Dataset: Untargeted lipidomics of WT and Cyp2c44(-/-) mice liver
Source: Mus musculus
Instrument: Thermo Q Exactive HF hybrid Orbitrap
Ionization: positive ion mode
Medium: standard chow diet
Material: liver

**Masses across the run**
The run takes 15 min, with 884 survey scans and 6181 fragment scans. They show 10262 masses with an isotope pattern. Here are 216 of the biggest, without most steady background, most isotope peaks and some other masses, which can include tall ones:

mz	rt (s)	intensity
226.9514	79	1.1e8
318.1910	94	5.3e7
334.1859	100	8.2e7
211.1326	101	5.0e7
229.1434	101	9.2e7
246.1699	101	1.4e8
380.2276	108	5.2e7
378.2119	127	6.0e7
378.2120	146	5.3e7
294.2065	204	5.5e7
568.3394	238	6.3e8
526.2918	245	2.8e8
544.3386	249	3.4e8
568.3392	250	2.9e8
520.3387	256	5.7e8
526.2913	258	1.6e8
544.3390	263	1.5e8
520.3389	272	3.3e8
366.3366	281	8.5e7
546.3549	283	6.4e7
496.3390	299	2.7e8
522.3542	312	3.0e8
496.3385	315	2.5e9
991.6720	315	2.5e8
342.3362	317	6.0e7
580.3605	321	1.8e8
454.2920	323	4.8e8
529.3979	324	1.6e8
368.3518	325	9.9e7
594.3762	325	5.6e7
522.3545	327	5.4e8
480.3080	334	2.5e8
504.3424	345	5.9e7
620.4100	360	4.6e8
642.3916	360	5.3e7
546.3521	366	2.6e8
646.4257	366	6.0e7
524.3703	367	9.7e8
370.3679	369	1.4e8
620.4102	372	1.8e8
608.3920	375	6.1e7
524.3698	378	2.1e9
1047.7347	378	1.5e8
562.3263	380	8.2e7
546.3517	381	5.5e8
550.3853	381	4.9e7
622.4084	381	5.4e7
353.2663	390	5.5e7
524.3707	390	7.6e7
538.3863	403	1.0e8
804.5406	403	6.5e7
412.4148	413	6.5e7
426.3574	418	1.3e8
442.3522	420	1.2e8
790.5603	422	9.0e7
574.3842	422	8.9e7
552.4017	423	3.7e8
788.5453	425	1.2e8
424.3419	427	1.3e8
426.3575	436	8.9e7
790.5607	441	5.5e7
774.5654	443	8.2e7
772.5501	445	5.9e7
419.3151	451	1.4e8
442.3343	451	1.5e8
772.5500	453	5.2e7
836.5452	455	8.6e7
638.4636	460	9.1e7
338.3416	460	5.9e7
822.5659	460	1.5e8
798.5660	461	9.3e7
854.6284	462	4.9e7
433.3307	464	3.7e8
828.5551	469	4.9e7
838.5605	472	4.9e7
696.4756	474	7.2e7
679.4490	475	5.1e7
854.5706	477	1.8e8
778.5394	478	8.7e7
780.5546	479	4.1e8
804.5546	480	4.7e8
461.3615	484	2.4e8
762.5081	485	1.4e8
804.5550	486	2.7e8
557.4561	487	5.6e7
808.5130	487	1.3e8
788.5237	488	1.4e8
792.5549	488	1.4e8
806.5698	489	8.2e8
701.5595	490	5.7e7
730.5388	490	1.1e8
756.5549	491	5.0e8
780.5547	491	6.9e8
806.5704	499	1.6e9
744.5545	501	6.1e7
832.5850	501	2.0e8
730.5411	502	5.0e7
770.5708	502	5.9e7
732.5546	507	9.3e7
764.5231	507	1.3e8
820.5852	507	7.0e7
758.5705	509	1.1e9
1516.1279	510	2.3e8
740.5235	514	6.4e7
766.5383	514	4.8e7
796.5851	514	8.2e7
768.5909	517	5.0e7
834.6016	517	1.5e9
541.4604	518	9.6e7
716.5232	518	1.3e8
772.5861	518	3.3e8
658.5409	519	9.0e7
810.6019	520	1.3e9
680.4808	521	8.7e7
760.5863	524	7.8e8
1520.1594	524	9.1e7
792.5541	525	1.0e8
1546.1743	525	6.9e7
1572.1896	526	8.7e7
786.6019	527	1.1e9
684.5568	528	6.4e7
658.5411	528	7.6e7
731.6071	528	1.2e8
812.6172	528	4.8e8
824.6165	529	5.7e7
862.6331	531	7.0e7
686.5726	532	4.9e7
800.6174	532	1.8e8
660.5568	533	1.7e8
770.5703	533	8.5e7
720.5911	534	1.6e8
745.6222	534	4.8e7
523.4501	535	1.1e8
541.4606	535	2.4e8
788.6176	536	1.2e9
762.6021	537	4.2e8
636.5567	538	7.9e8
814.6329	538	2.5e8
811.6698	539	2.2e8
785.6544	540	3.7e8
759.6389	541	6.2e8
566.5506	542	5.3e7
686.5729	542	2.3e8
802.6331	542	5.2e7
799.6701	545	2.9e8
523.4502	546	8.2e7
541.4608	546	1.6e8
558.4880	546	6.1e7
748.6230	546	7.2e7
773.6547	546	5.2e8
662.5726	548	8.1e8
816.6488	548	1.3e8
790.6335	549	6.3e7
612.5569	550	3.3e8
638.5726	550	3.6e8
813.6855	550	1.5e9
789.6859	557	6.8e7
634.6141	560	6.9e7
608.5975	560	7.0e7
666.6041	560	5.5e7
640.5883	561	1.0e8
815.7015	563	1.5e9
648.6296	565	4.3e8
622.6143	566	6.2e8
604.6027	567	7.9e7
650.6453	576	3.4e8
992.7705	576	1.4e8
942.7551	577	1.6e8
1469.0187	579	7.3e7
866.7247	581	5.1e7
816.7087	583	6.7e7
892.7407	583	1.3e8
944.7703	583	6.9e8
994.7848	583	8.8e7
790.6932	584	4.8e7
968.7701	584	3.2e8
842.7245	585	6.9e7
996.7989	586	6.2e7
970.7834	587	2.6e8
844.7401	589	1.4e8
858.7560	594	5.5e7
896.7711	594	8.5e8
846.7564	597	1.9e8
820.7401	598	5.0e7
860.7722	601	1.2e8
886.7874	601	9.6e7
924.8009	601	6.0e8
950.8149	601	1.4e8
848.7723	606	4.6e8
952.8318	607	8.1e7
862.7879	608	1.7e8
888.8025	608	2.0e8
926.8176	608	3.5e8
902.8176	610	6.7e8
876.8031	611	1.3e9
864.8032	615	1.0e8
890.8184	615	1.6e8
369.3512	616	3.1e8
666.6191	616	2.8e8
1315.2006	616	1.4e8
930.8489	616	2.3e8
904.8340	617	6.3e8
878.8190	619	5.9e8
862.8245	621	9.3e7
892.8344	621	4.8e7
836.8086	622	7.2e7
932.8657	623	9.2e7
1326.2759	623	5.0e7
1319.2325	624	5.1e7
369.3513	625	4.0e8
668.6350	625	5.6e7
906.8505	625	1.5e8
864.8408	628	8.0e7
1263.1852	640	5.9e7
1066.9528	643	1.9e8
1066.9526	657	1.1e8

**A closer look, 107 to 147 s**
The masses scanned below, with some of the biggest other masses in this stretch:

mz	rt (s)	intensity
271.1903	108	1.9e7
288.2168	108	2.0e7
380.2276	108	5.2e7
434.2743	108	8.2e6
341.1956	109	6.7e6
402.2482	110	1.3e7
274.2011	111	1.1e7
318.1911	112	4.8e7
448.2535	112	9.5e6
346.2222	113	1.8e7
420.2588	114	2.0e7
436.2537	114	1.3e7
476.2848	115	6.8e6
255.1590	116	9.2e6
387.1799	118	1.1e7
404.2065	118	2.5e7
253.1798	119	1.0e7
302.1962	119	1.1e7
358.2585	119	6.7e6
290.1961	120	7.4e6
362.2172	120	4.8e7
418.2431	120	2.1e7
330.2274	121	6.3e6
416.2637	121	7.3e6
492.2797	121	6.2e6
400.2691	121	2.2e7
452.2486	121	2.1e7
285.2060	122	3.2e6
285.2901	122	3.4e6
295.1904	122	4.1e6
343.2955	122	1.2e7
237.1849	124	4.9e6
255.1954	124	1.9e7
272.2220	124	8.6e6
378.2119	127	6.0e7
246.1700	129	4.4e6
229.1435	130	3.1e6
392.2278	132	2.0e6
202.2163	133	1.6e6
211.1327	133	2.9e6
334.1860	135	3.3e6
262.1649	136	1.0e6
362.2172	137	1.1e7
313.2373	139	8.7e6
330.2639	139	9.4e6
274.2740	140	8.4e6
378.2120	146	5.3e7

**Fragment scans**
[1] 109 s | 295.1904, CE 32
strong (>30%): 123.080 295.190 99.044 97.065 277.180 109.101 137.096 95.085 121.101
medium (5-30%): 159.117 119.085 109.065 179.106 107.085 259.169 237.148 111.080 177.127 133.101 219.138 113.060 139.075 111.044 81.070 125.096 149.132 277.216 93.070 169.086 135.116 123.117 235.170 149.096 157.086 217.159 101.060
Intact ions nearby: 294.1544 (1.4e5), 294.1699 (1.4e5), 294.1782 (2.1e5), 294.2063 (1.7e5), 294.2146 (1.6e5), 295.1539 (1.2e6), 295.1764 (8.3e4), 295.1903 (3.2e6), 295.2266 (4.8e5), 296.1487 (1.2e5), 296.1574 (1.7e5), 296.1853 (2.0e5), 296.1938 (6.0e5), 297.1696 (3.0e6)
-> Composition C17H27O4+; not identified further. Confidence 0.99.
Assigned peaks: 81.070 C6H9+ | 93.070 C7H9+ | 95.085 C7H11+ | 97.065 C6H9O+ | 99.044 C5H7O2+ | 101.060 C5H9O2+ | 107.085 C8H11+ | 109.065 C7H9O+ | 109.101 C8H13+ | 111.044 C6H7O2+ | 111.080 C7H11O+ | 113.060 C6H9O2+ | 119.085 C9H11+ | 125.096 C8H13O+ | 133.101 C10H13+ | 135.116 C10H15+ | 137.096 C9H13O+ | 139.075 C8H11O2+ | 149.096 C10H13O+ | 149.132 C11H17+ | 157.086 C8H13O3+ | 159.117 C12H15+ | 169.086 C9H13O3+ | 177.127 C12H17O+ | 179.106 C11H15O2+ | 217.159 C15H21O+ (C2H6O3 lost) | 219.138 C14H19O2+ (C3H8O2 lost) | 235.170 C15H23O2+ (C2H4O2 lost) | 237.148 C14H21O3+ (C3H6O lost) | 259.169 C17H23O2+ (2 H2O lost) | 277.180 C17H25O3+ (H2O lost) | 295.190 C17H27O4+ precursor

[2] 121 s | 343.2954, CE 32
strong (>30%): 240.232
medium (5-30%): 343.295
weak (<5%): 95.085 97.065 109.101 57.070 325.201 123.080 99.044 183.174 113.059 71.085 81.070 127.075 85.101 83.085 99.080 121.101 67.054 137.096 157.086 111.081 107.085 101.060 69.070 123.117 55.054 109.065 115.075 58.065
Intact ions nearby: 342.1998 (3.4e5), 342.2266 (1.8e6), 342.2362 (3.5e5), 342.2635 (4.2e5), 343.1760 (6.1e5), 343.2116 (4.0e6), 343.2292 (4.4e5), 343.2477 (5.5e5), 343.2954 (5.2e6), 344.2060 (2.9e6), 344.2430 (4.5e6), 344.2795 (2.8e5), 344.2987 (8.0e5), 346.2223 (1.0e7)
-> Level 2: Lauramidopropyl betaine | C19H38N2O3 | [M+H]+ | CCCCCCCCCCCC(=O)NCCC[N+](C)(C)CC(=O)[O-] Chain isomers are possible.
Assigned peaks: 57.070 C4H9+ | 58.065 C3H8N+ | 67.054 C5H7+ | 71.085 C5H11+ | 81.070 C6H9+ | 83.085 C6H11+ | 85.101 C6H13+ | 95.085 C7H11+ | 109.101 C8H13+ | 183.174 C12H23O+ | 240.232 C15H30NO+ | 343.295 C19H39N2O3+ precursor

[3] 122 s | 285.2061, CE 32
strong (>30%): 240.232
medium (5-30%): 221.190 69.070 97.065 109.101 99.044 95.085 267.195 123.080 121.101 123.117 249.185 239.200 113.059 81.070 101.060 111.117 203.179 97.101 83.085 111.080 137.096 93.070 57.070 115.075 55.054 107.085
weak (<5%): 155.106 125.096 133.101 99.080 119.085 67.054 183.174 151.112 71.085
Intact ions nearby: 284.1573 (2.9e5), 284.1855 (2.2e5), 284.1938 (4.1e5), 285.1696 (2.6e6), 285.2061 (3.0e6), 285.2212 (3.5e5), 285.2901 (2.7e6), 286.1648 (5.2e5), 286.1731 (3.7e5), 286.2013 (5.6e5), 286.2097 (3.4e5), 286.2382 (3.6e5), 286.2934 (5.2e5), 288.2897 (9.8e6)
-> Composition C16H29O4+; not identified further. The spectrum may be mixed.

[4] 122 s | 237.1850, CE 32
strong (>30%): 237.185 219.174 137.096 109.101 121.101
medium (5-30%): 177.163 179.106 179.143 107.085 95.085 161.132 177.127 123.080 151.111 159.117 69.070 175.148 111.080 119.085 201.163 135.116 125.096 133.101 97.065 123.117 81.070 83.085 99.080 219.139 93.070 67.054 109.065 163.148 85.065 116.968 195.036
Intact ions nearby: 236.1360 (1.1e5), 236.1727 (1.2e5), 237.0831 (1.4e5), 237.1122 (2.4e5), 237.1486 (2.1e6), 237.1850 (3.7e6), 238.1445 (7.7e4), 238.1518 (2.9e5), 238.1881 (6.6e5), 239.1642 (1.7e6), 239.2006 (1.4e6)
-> Composition C15H25O2+; not identified further. Confidence 1.00.
Assigned peaks: 67.054 C5H7+ | 69.070 C5H9+ | 81.070 C6H9+ | 83.085 C6H11+ | 85.065 C5H9O+ | 93.070 C7H9+ | 95.085 C7H11+ | 97.065 C6H9O+ | 99.080 C6H11O+ | 107.085 C8H11+ | 109.065 C7H9O+ | 109.101 C8H13+ | 111.080 C7H11O+ | 119.085 C9H11+ | 125.096 C8H13O+ | 133.101 C10H13+ | 135.116 C10H15+ | 137.096 C9H13O+ | 151.111 C10H15O+ (C5H10O lost) | 159.117 C12H15+ | 161.132 C12H17+ (C3H8O2 lost) | 163.148 C12H19+ (C3H6O2 lost) | 175.148 C13H19+ (C2H6O2 lost) | 177.127 C12H17O+ (C3H8O lost) | 177.163 C13H21+ (C2H4O2 lost) | 179.106 C11H15O2+ (C4H10 lost) | 179.143 C12H19O+ (C3H6O lost) | 201.163 C15H21+ (2 H2O lost) | 219.174 C15H23O+ (H2O lost) | 237.185 C15H25O2+ precursor

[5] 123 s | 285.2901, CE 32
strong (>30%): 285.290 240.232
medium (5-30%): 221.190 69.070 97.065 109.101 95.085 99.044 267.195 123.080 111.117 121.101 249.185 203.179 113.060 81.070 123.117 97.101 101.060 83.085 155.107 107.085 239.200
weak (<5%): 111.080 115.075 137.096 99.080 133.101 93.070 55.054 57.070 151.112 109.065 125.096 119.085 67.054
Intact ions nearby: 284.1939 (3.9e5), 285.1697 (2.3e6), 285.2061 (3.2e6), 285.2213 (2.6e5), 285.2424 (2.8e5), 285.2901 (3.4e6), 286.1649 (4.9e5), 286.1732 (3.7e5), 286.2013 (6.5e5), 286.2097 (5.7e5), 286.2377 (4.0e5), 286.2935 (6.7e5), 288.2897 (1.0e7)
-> Composition C17H37N2O+; not identified further. Confidence 0.94.
Assigned peaks: 55.054 C4H7+ | 57.070 C4H9+ | 69.070 C5H9+ | 81.070 C6H9+ | 83.085 C6H11+ | 93.070 C7H9+ | 95.085 C7H11+ | 97.065 C6H9O+ | 97.101 C7H13+ | 99.080 C6H11O+ | 107.085 C8H11+ | 109.065 C7H9O+ | 109.101 C8H13+ | 111.080 C7H11O+ | 111.117 C8H15+ | 125.096 C8H13O+ | 133.101 C10H13+ | 137.096 C9H13O+ | 151.112 C10H15O+ | 240.232 C15H30NO+ (C2H7N lost) | 285.290 C17H37N2O+ precursor

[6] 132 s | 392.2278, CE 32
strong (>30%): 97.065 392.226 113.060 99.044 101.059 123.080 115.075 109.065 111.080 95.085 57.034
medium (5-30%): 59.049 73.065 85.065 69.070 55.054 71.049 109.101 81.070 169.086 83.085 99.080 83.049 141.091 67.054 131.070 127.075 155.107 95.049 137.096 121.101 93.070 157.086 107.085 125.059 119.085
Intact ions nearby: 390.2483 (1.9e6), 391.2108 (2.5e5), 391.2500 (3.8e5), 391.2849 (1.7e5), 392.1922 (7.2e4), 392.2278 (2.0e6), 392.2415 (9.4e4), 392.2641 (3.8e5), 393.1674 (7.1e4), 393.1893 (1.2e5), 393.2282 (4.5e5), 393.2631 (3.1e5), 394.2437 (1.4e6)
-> Ion C18H34NO8+, likely [M+NH4]+ of C18H30O8; structure open. Confidence 0.96.
Assigned peaks: 55.054 C4H7+ | 57.034 C3H5O+ | 59.049 C3H7O+ | 67.054 C5H7+ | 69.070 C5H9+ | 71.049 C4H7O+ | 73.065 C4H9O+ | 81.070 C6H9+ | 83.049 C5H7O+ | 83.085 C6H11+ | 85.065 C5H9O+ | 93.070 C7H9+ | 95.049 C6H7O+ | 95.085 C7H11+ | 97.065 C6H9O+ | 99.044 C5H7O2+ | 99.080 C6H11O+ | 101.059 C5H9O2+ | 107.085 C8H11+ | 109.065 C7H9O+ | 109.101 C8H13+ | 111.080 C7H11O+ | 113.060 C6H9O2+ | 115.075 C6H11O2+ | 119.085 C9H11+ | 125.059 C7H9O2+ | 127.075 C7H11O2+ | 131.070 C6H11O3+ | 137.096 C9H13O+ | 141.091 C8H13O2+ | 155.107 C9H15O2+ | 157.086 C8H13O3+ | 169.086 C9H13O3+ | 392.226 C18H34NO8+ precursor

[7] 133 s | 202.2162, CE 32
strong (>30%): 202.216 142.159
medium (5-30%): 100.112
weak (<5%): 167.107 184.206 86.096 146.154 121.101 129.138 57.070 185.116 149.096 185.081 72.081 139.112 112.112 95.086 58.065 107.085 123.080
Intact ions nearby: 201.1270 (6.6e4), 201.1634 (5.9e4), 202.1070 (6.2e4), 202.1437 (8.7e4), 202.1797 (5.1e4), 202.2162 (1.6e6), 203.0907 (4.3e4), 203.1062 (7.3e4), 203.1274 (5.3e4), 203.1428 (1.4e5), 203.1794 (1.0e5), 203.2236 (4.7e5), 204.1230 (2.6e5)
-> Ion C12H28NO+, likely [M+H]+ of C12H27NO; structure open. Confidence 0.97.
Possible structures for C12H27NO [M+H]+ (probability): 4-(dibutylamino)butan-2-ol, CCCCN(CCCC)CCC(C)O (in silico): 16% | not listed: 84%
Assigned peaks: 86.096 C5H12N+ | 100.112 C6H14N+ | 142.159 C9H20N+ (C3H8O lost) | 184.206 C12H26N+ (H2O lost) | 202.216 C12H28NO+ precursor

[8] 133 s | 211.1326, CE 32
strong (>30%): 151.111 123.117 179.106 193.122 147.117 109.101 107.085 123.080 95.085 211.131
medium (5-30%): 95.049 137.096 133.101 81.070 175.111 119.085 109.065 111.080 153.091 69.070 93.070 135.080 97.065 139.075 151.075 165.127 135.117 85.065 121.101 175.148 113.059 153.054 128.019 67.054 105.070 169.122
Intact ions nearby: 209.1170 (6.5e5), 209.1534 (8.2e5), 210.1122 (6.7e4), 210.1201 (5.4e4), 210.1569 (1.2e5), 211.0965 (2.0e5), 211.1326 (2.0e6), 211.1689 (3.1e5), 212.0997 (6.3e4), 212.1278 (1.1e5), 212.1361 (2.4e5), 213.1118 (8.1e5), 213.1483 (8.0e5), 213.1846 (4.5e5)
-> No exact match. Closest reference: Methyl jasmonate, CCC=CCC1C(=O)CCC1CC(=O)OC ([M+H]+ 225.1485), shifted by -14.0157 (-CH2). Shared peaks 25, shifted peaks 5. So [M+H]+ of C12H18O3. Treat the relationship as a lead only.
Assigned peaks: 67.054 C5H7+ | 69.070 C5H9+ | 81.070 C6H9+ | 85.065 C5H9O+ | 93.070 C7H9+ | 95.049 C6H7O+ | 95.085 C7H11+ | 97.065 C6H9O+ | 105.070 C8H9+ | 107.085 C8H11+ | 109.065 C7H9O+ | 109.101 C8H13+ | 111.080 C7H11O+ | 119.085 C9H11+ (C3H8O3 lost) | 133.101 C10H13+ (C2H6O3 lost) | 135.080 C9H11O+ (C3H8O2 lost) | 135.117 C10H15+ (C2H4O3 lost) | 137.096 C9H13O+ (C3H6O2 lost) | 147.117 C11H15+ (CH2O2 + H2O lost) | 151.075 C9H11O2+ (C3H8O lost) | 151.111 C10H15O+ (C2H4O2 lost) | 165.127 C11H17O+ (CH2O2 lost) | 175.111 C12H15O+ (2 H2O lost) | 179.106 C11H15O2+ (CH4O lost) | 193.122 C12H17O2+ (H2O lost) | 211.131 C12H19O3+ precursor

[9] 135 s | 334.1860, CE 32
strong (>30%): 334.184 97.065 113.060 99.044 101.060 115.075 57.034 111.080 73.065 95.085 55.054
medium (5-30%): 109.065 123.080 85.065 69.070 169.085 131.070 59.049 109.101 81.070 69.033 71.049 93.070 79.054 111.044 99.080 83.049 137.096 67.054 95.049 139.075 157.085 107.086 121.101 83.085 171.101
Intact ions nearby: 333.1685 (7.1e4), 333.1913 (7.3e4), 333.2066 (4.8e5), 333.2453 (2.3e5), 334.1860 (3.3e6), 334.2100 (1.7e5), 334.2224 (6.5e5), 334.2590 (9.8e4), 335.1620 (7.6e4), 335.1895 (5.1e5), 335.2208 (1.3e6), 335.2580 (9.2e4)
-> Ion C15H28NO7+, likely [M+NH4]+ of C15H24O7; structure open. Confidence 0.90.
Assigned peaks: 55.054 C4H7+ | 57.034 C3H5O+ | 59.049 C3H7O+ | 67.054 C5H7+ | 69.033 C4H5O+ | 69.070 C5H9+ | 71.049 C4H7O+ | 73.065 C4H9O+ | 79.054 C6H7+ | 81.070 C6H9+ | 83.049 C5H7O+ | 83.085 C6H11+ | 85.065 C5H9O+ | 93.070 C7H9+ | 95.049 C6H7O+ | 95.085 C7H11+ | 97.065 C6H9O+ | 99.044 C5H7O2+ | 99.080 C6H11O+ | 101.060 C5H9O2+ | 107.086 C8H11+ | 109.065 C7H9O+ | 109.101 C8H13+ | 111.044 C6H7O2+ | 111.080 C7H11O+ | 113.060 C6H9O2+ | 115.075 C6H11O2+ | 131.070 C6H11O3+ | 137.096 C9H13O+ | 139.075 C8H11O2+ | 157.085 C8H13O3+ | 169.085 C9H13O3+ | 171.101 C9H15O3+ | 334.184 C15H28NO7+ precursor

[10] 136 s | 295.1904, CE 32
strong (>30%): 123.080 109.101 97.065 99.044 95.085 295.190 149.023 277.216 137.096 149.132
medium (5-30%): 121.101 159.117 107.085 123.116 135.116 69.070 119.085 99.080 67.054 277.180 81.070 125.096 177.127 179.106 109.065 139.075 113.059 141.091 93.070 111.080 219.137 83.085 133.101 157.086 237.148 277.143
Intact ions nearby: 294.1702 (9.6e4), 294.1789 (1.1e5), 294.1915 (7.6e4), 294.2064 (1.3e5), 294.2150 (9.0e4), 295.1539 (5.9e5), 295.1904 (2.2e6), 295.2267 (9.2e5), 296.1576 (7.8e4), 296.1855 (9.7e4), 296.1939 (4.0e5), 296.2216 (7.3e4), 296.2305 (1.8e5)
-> Composition C17H27O4+; not identified further. Confidence 0.99.
Assigned peaks: 67.054 C5H7+ | 69.070 C5H9+ | 81.070 C6H9+ | 83.085 C6H11+ | 93.070 C7H9+ | 95.085 C7H11+ | 97.065 C6H9O+ | 99.044 C5H7O2+ | 99.080 C6H11O+ | 107.085 C8H11+ | 109.065 C7H9O+ | 109.101 C8H13+ | 111.080 C7H11O+ | 113.059 C6H9O2+ | 119.085 C9H11+ | 125.096 C8H13O+ | 133.101 C10H13+ | 135.116 C10H15+ | 137.096 C9H13O+ | 139.075 C8H11O2+ | 141.091 C8H13O2+ | 149.023 C8H5O3+ | 149.132 C11H17+ | 157.086 C8H13O3+ | 159.117 C12H15+ | 177.127 C12H17O+ | 179.106 C11H15O2+ | 219.137 C14H19O2+ (C3H8O2 lost) | 237.148 C14H21O3+ (C3H6O lost) | 277.180 C17H25O3+ (H2O lost) | 295.190 C17H27O4+ precursor

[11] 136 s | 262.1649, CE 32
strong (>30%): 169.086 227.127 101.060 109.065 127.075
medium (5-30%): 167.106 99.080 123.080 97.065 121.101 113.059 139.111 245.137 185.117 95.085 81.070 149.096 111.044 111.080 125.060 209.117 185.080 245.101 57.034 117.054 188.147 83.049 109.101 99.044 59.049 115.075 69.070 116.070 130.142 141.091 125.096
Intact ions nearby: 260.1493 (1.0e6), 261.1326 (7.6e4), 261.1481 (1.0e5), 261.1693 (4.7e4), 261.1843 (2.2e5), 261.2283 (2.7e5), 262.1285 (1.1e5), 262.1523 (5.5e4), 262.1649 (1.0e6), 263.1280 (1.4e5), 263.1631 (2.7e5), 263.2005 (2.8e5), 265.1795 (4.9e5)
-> Composition C12H24NO5+; not identified further. Confidence 1.00.
Assigned peaks: 57.034 C3H5O+ | 59.049 C3H7O+ | 69.070 C5H9+ | 81.070 C6H9+ | 83.049 C5H7O+ | 95.085 C7H11+ | 97.065 C6H9O+ | 99.044 C5H7O2+ | 99.080 C6H11O+ | 101.060 C5H9O2+ | 109.065 C7H9O+ | 109.101 C8H13+ | 111.044 C6H7O2+ | 111.080 C7H11O+ | 113.059 C6H9O2+ | 115.075 C6H11O2+ | 117.054 C5H9O3+ | 125.060 C7H9O2+ | 125.096 C8H13O+ | 127.075 C7H11O2+ | 139.111 C9H15O+ | 141.091 C8H13O2+ | 149.096 C10H13O+ | 167.106 C10H15O2+ | 169.086 C9H13O3+ | 185.080 C9H13O4+ | 185.117 C10H17O3+ (C2H7NO2 lost) | 209.117 C12H17O3+ (2 H2O + NH3 lost) | 227.127 C12H19O4+ (H2O + NH3 lost) | 245.137 C12H21O5+ (NH3 lost)

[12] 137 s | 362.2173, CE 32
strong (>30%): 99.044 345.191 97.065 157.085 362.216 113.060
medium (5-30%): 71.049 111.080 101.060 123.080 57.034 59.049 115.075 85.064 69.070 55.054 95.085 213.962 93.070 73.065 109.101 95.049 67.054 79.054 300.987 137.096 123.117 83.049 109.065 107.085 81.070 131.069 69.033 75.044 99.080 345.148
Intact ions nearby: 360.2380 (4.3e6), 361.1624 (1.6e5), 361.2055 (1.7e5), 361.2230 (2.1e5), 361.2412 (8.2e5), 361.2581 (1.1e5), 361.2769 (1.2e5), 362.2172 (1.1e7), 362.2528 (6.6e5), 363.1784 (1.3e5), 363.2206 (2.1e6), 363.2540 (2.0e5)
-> Ion C17H32NO7+, likely [M+NH4]+ of C17H28O7; structure open. Confidence 0.83.
Assigned peaks: 55.054 C4H7+ | 57.034 C3H5O+ | 59.049 C3H7O+ | 67.054 C5H7+ | 69.033 C4H5O+ | 69.070 C5H9+ | 71.049 C4H7O+ | 73.065 C4H9O+ | 75.044 C3H7O2+ | 79.054 C6H7+ | 81.070 C6H9+ | 83.049 C5H7O+ | 85.064 C5H9O+ | 93.070 C7H9+ | 95.049 C6H7O+ | 95.085 C7H11+ | 97.065 C6H9O+ | 99.044 C5H7O2+ | 99.080 C6H11O+ | 101.060 C5H9O2+ | 107.085 C8H11+ | 109.065 C7H9O+ | 109.101 C8H13+ | 111.080 C7H11O+ | 113.060 C6H9O2+ | 115.075 C6H11O2+ | 131.069 C6H11O3+ | 137.096 C9H13O+ | 157.085 C8H13O3+ | 345.191 C17H29O7+ (NH3 lost) | 362.216 C17H32NO7+ precursor

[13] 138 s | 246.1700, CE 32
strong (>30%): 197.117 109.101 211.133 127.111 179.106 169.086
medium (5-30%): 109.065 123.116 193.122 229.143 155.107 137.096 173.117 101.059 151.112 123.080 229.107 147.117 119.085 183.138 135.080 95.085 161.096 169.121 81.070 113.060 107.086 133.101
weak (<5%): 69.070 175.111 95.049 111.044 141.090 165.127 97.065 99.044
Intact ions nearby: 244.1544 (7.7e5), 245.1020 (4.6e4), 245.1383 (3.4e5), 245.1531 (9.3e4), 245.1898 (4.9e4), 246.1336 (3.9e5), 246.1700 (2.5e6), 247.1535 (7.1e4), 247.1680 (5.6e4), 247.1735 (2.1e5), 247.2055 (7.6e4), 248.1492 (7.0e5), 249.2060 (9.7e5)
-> Composition C12H24NO4+; not identified further. Confidence 1.00. Likely class: Keto acids and derivatives.
Assigned peaks: 81.070 C6H9+ | 95.085 C7H11+ | 101.059 C5H9O2+ | 107.086 C8H11+ | 109.065 C7H9O+ | 109.101 C8H13+ | 113.060 C6H9O2+ | 119.085 C9H11+ | 127.111 C8H15O+ | 133.101 C10H13+ | 135.080 C9H11O+ | 137.096 C9H13O+ | 147.117 C11H15+ | 151.112 C10H15O+ | 155.107 C9H15O2+ (C3H9NO2 lost) | 161.096 C11H13O+ | 169.086 C9H13O3+ | 169.121 C10H17O2+ (C2H7NO2 lost) | 173.117 C9H17O3+ (C3H7NO lost) | 179.106 C11H15O2+ | 183.138 C11H19O2+ (CH5NO2 lost) | 193.122 C12H17O2+ (2 H2O + NH3 lost) | 197.117 C11H17O3+ | 211.133 C12H19O3+ (H2O + NH3 lost) | 229.143 C12H21O4+ (NH3 lost)

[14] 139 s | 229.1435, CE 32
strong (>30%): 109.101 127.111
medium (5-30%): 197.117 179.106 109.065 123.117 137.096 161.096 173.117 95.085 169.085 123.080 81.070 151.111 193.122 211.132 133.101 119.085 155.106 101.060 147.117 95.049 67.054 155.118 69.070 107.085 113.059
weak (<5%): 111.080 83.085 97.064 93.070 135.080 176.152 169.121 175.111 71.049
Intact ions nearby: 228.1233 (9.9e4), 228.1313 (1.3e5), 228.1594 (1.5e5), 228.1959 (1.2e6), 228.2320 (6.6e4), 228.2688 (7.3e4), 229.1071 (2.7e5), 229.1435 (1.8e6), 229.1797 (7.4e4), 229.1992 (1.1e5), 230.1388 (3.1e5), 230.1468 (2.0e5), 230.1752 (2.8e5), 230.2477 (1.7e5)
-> Composition C12H21O4+; not identified further. Confidence 1.00. Likely class: Keto acids and derivatives.
Assigned peaks: 67.054 C5H7+ | 69.070 C5H9+ | 81.070 C6H9+ | 83.085 C6H11+ | 93.070 C7H9+ | 95.049 C6H7O+ | 95.085 C7H11+ | 97.064 C6H9O+ | 101.060 C5H9O2+ | 107.085 C8H11+ | 109.065 C7H9O+ | 109.101 C8H13+ | 111.080 C7H11O+ | 113.059 C6H9O2+ | 119.085 C9H11+ | 127.111 C8H15O+ | 133.101 C10H13+ | 135.080 C9H11O+ | 137.096 C9H13O+ (C3H8O3 lost) | 147.117 C11H15+ | 151.111 C10H15O+ (C2H6O3 lost) | 155.106 C9H15O2+ (C3H6O2 lost) | 161.096 C11H13O+ | 169.085 C9H13O3+ (C3H8O lost) | 173.117 C9H17O3+ (C3H4O lost) | 179.106 C11H15O2+ | 193.122 C12H17O2+ (2 H2O lost) | 197.117 C11H17O3+ (CH4O lost) | 211.132 C12H19O3+ (H2O lost)

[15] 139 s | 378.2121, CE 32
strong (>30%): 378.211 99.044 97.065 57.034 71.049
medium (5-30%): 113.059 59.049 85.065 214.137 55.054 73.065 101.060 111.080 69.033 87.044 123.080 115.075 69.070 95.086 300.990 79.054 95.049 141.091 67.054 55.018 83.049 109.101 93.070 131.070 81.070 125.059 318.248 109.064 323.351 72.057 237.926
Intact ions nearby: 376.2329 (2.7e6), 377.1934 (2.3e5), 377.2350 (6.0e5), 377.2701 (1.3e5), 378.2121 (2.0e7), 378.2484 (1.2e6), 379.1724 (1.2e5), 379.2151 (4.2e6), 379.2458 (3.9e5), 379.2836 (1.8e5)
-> Composition C17H32NO8+; not identified further. Confidence 0.91.
Possible structures for C17H28O8 [M+NH4]+ (probability): C(OCC(COCC1CO1)(COCC1CO1)COCC1CO1)C1CO1: 12% | not listed: 88%
Assigned peaks: 55.018 C3H3O+ | 55.054 C4H7+ | 57.034 C3H5O+ | 59.049 C3H7O+ | 67.054 C5H7+ | 69.033 C4H5O+ | 69.070 C5H9+ | 71.049 C4H7O+ | 73.065 C4H9O+ | 79.054 C6H7+ | 81.070 C6H9+ | 83.049 C5H7O+ | 85.065 C5H9O+ | 87.044 C4H7O2+ | 93.070 C7H9+ | 95.049 C6H7O+ | 95.086 C7H11+ | 97.065 C6H9O+ | 99.044 C5H7O2+ | 101.060 C5H9O2+ | 109.064 C7H9O+ | 109.101 C8H13+ | 111.080 C7H11O+ | 113.059 C6H9O2+ | 115.075 C6H11O2+ | 125.059 C7H9O2+ | 131.070 C6H11O3+ | 141.091 C8H13O2+ | 378.211 C17H32NO8+ precursor

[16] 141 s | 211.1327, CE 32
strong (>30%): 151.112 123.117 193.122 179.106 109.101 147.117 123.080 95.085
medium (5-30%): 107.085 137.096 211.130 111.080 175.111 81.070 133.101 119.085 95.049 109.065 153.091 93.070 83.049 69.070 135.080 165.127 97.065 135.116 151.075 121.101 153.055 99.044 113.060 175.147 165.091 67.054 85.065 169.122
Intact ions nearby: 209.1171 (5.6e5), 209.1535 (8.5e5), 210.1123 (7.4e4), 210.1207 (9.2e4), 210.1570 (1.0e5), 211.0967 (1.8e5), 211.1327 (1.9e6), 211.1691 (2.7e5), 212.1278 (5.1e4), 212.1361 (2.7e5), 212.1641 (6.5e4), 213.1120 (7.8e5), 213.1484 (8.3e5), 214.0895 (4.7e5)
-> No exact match. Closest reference: 2-(6-hydroxy-6-methyloctyl)-2H-furan-5-one, CCC(C)(O)CCCCCC1C=CC(=O)O1 ([M+H-H2O]+ 209.1536), shifted by +1.9793 (+O -CH2). (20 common, 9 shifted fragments) That gives C12H19O3+. Treat the relationship as a lead only.
Assigned peaks: 67.054 C5H7+ | 69.070 C5H9+ | 81.070 C6H9+ | 83.049 C5H7O+ | 85.065 C5H9O+ | 93.070 C7H9+ | 95.049 C6H7O+ | 95.085 C7H11+ | 97.065 C6H9O+ | 99.044 C5H7O2+ | 107.085 C8H11+ | 109.065 C7H9O+ | 109.101 C8H13+ | 111.080 C7H11O+ | 113.060 C6H9O2+ (C6H10O lost) | 119.085 C9H11+ (C3H8O3 lost) | 133.101 C10H13+ (C2H6O3 lost) | 135.080 C9H11O+ (C3H8O2 lost) | 135.116 C10H15+ (C2H4O3 lost) | 137.096 C9H13O+ (C3H6O2 lost) | 147.117 C11H15+ (CH2O2 + H2O lost) | 151.075 C9H11O2+ (C3H8O lost) | 151.112 C10H15O+ (C2H4O2 lost) | 153.091 C9H13O2+ (C3H6O lost) | 165.127 C11H17O+ (CH2O2 lost) | 175.111 C12H15O+ (2 H2O lost) | 193.122 C12H17O2+ (H2O lost)

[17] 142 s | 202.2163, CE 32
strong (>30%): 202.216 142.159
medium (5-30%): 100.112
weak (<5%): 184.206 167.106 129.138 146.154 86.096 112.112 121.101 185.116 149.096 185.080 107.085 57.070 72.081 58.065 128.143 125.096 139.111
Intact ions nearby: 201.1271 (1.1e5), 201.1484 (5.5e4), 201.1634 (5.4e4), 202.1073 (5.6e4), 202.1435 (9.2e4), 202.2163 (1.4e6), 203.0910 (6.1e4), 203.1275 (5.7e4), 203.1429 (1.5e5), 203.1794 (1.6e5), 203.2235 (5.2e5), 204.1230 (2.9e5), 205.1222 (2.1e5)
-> Ion C12H28NO+, likely [M+H]+ of C12H27NO; structure open. Confidence 0.97. Likely class: Organonitrogen compounds.
Possible structures for C12H27NO [M+H]+ (probability): 4-(dibutylamino)butan-2-ol, CCCCN(CCCC)CCC(C)O (in silico): 16% | not listed: 84%
Assigned peaks: 100.112 C6H14N+ | 142.159 C9H20N+ (C3H8O lost) | 184.206 C12H26N+ (H2O lost) | 202.216 C12H28NO+ precursor

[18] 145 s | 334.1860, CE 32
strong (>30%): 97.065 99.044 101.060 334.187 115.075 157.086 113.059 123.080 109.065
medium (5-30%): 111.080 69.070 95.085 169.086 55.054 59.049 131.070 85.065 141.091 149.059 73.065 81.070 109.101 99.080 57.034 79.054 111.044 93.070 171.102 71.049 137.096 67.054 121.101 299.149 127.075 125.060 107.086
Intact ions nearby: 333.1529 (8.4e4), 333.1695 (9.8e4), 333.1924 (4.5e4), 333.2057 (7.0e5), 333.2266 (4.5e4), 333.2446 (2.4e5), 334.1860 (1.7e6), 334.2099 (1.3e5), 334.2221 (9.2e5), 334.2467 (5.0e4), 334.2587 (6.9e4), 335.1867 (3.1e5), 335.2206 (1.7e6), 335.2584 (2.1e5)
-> Ion C15H28NO7+, likely [M+NH4]+ of C15H24O7; structure open. Confidence 0.91.
Assigned peaks: 55.054 C4H7+ | 57.034 C3H5O+ | 59.049 C3H7O+ | 67.054 C5H7+ | 69.070 C5H9+ | 71.049 C4H7O+ | 73.065 C4H9O+ | 79.054 C6H7+ | 81.070 C6H9+ | 85.065 C5H9O+ | 93.070 C7H9+ | 95.085 C7H11+ | 97.065 C6H9O+ | 99.044 C5H7O2+ | 99.080 C6H11O+ | 101.060 C5H9O2+ | 107.086 C8H11+ | 109.065 C7H9O+ | 109.101 C8H13+ | 111.044 C6H7O2+ | 111.080 C7H11O+ | 113.059 C6H9O2+ | 115.075 C6H11O2+ | 125.060 C7H9O2+ | 127.075 C7H11O2+ | 131.070 C6H11O3+ | 137.096 C9H13O+ | 141.091 C8H13O2+ | 149.059 C9H9O2+ | 157.086 C8H13O3+ | 169.086 C9H13O3+ | 171.102 C9H15O3+ | 299.149 C15H23O6+ (H2O + NH3 lost) | 334.187 C15H28NO7+ precursor

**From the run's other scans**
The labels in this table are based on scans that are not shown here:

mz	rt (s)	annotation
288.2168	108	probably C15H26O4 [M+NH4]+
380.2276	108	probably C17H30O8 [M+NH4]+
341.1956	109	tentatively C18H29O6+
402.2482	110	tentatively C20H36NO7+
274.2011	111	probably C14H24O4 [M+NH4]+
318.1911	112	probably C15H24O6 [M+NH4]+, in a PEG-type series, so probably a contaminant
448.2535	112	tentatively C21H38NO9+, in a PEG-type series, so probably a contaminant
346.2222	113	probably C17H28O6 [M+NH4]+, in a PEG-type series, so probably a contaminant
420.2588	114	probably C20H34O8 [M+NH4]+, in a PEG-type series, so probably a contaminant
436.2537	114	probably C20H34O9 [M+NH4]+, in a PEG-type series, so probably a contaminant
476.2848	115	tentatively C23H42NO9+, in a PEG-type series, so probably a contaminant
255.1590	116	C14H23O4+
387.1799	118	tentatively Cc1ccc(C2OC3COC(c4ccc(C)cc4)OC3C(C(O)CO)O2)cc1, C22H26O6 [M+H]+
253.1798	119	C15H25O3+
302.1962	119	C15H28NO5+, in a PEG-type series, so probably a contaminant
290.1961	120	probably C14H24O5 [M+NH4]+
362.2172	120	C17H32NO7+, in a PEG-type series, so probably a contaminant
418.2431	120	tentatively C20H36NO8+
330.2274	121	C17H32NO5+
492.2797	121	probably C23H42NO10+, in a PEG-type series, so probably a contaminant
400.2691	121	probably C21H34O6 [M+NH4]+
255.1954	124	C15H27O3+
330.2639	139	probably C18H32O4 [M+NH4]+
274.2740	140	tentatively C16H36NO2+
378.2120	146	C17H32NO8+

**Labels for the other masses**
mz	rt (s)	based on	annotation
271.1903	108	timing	probably [M+H]+ of the molecule that gives 288.2168 (C15H26O4)
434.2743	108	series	probably an ethoxylated polymer, one of a series with steps of C2H4O
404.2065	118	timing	probably [M+NH4]+ of the molecule that gives 387.1799 (C22H26O6)
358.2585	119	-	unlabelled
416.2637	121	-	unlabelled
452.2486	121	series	probably an ethoxylated polymer, one of a series with steps of C2H4O
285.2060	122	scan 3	probably C16H29O4+ (the spectrum may be mixed)
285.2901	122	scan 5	C17H37N2O+
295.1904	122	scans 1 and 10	C17H27O4+
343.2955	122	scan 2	putatively Lauramidopropyl betaine or an isomer, C19H38N2O3 [M+H]+, usually a lab contaminant
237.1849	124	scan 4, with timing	probably [M+H-H2O]+ of the molecule that gives 255.1954 (C15H26O3)
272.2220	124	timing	probably [M+NH4]+ of the molecule that gives 255.1954 (C15H26O3)
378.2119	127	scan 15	C17H32NO8+
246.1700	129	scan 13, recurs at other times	C12H24NO4+ (perhaps background, or a peak's tail)
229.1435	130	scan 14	C12H21O4+
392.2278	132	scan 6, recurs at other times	probably C18H30O8 [M+NH4]+ (perhaps background, or a peak's tail)
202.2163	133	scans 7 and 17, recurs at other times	probably C12H27NO [M+H]+ (perhaps background, or a peak's tail)
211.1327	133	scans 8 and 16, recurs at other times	probably C12H18O3 [M+H]+ (perhaps background, or a peak's tail)
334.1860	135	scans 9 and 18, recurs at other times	probably C15H24O7 [M+NH4]+ (perhaps background, or a peak's tail)
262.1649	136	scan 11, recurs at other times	C12H24NO5+ (perhaps background, or a peak's tail)
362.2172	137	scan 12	probably C17H28O7 [M+NH4]+, in a PEG-type series, so probably a contaminant
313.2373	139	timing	probably [M+H]+ of the molecule that gives 330.2639 (C18H32O4)

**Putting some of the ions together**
- At 108 s, 2 masses probably come from one molecule, C15H26O4: 288.2168 [M+NH4]+ and 271.1903 [M+H]+.
- At 118 s, 2 masses probably come from one molecule, tentatively Cc1ccc(C2OC3COC(c4ccc(C)cc4)OC3C(C(O)CO)O2)cc1 (C22H26O6): 387.1799 [M+H]+ and 404.2065 [M+NH4]+.
- At 124 s, 3 masses probably come from one molecule, C15H26O3: 255.1954 [M+H]+, 272.2220 [M+NH4]+ and 237.1849 [M+H-H2O]+.
- At 139 s, 2 masses probably come from one molecule, C18H32O4: 330.2639 [M+NH4]+ and 313.2373 [M+H]+.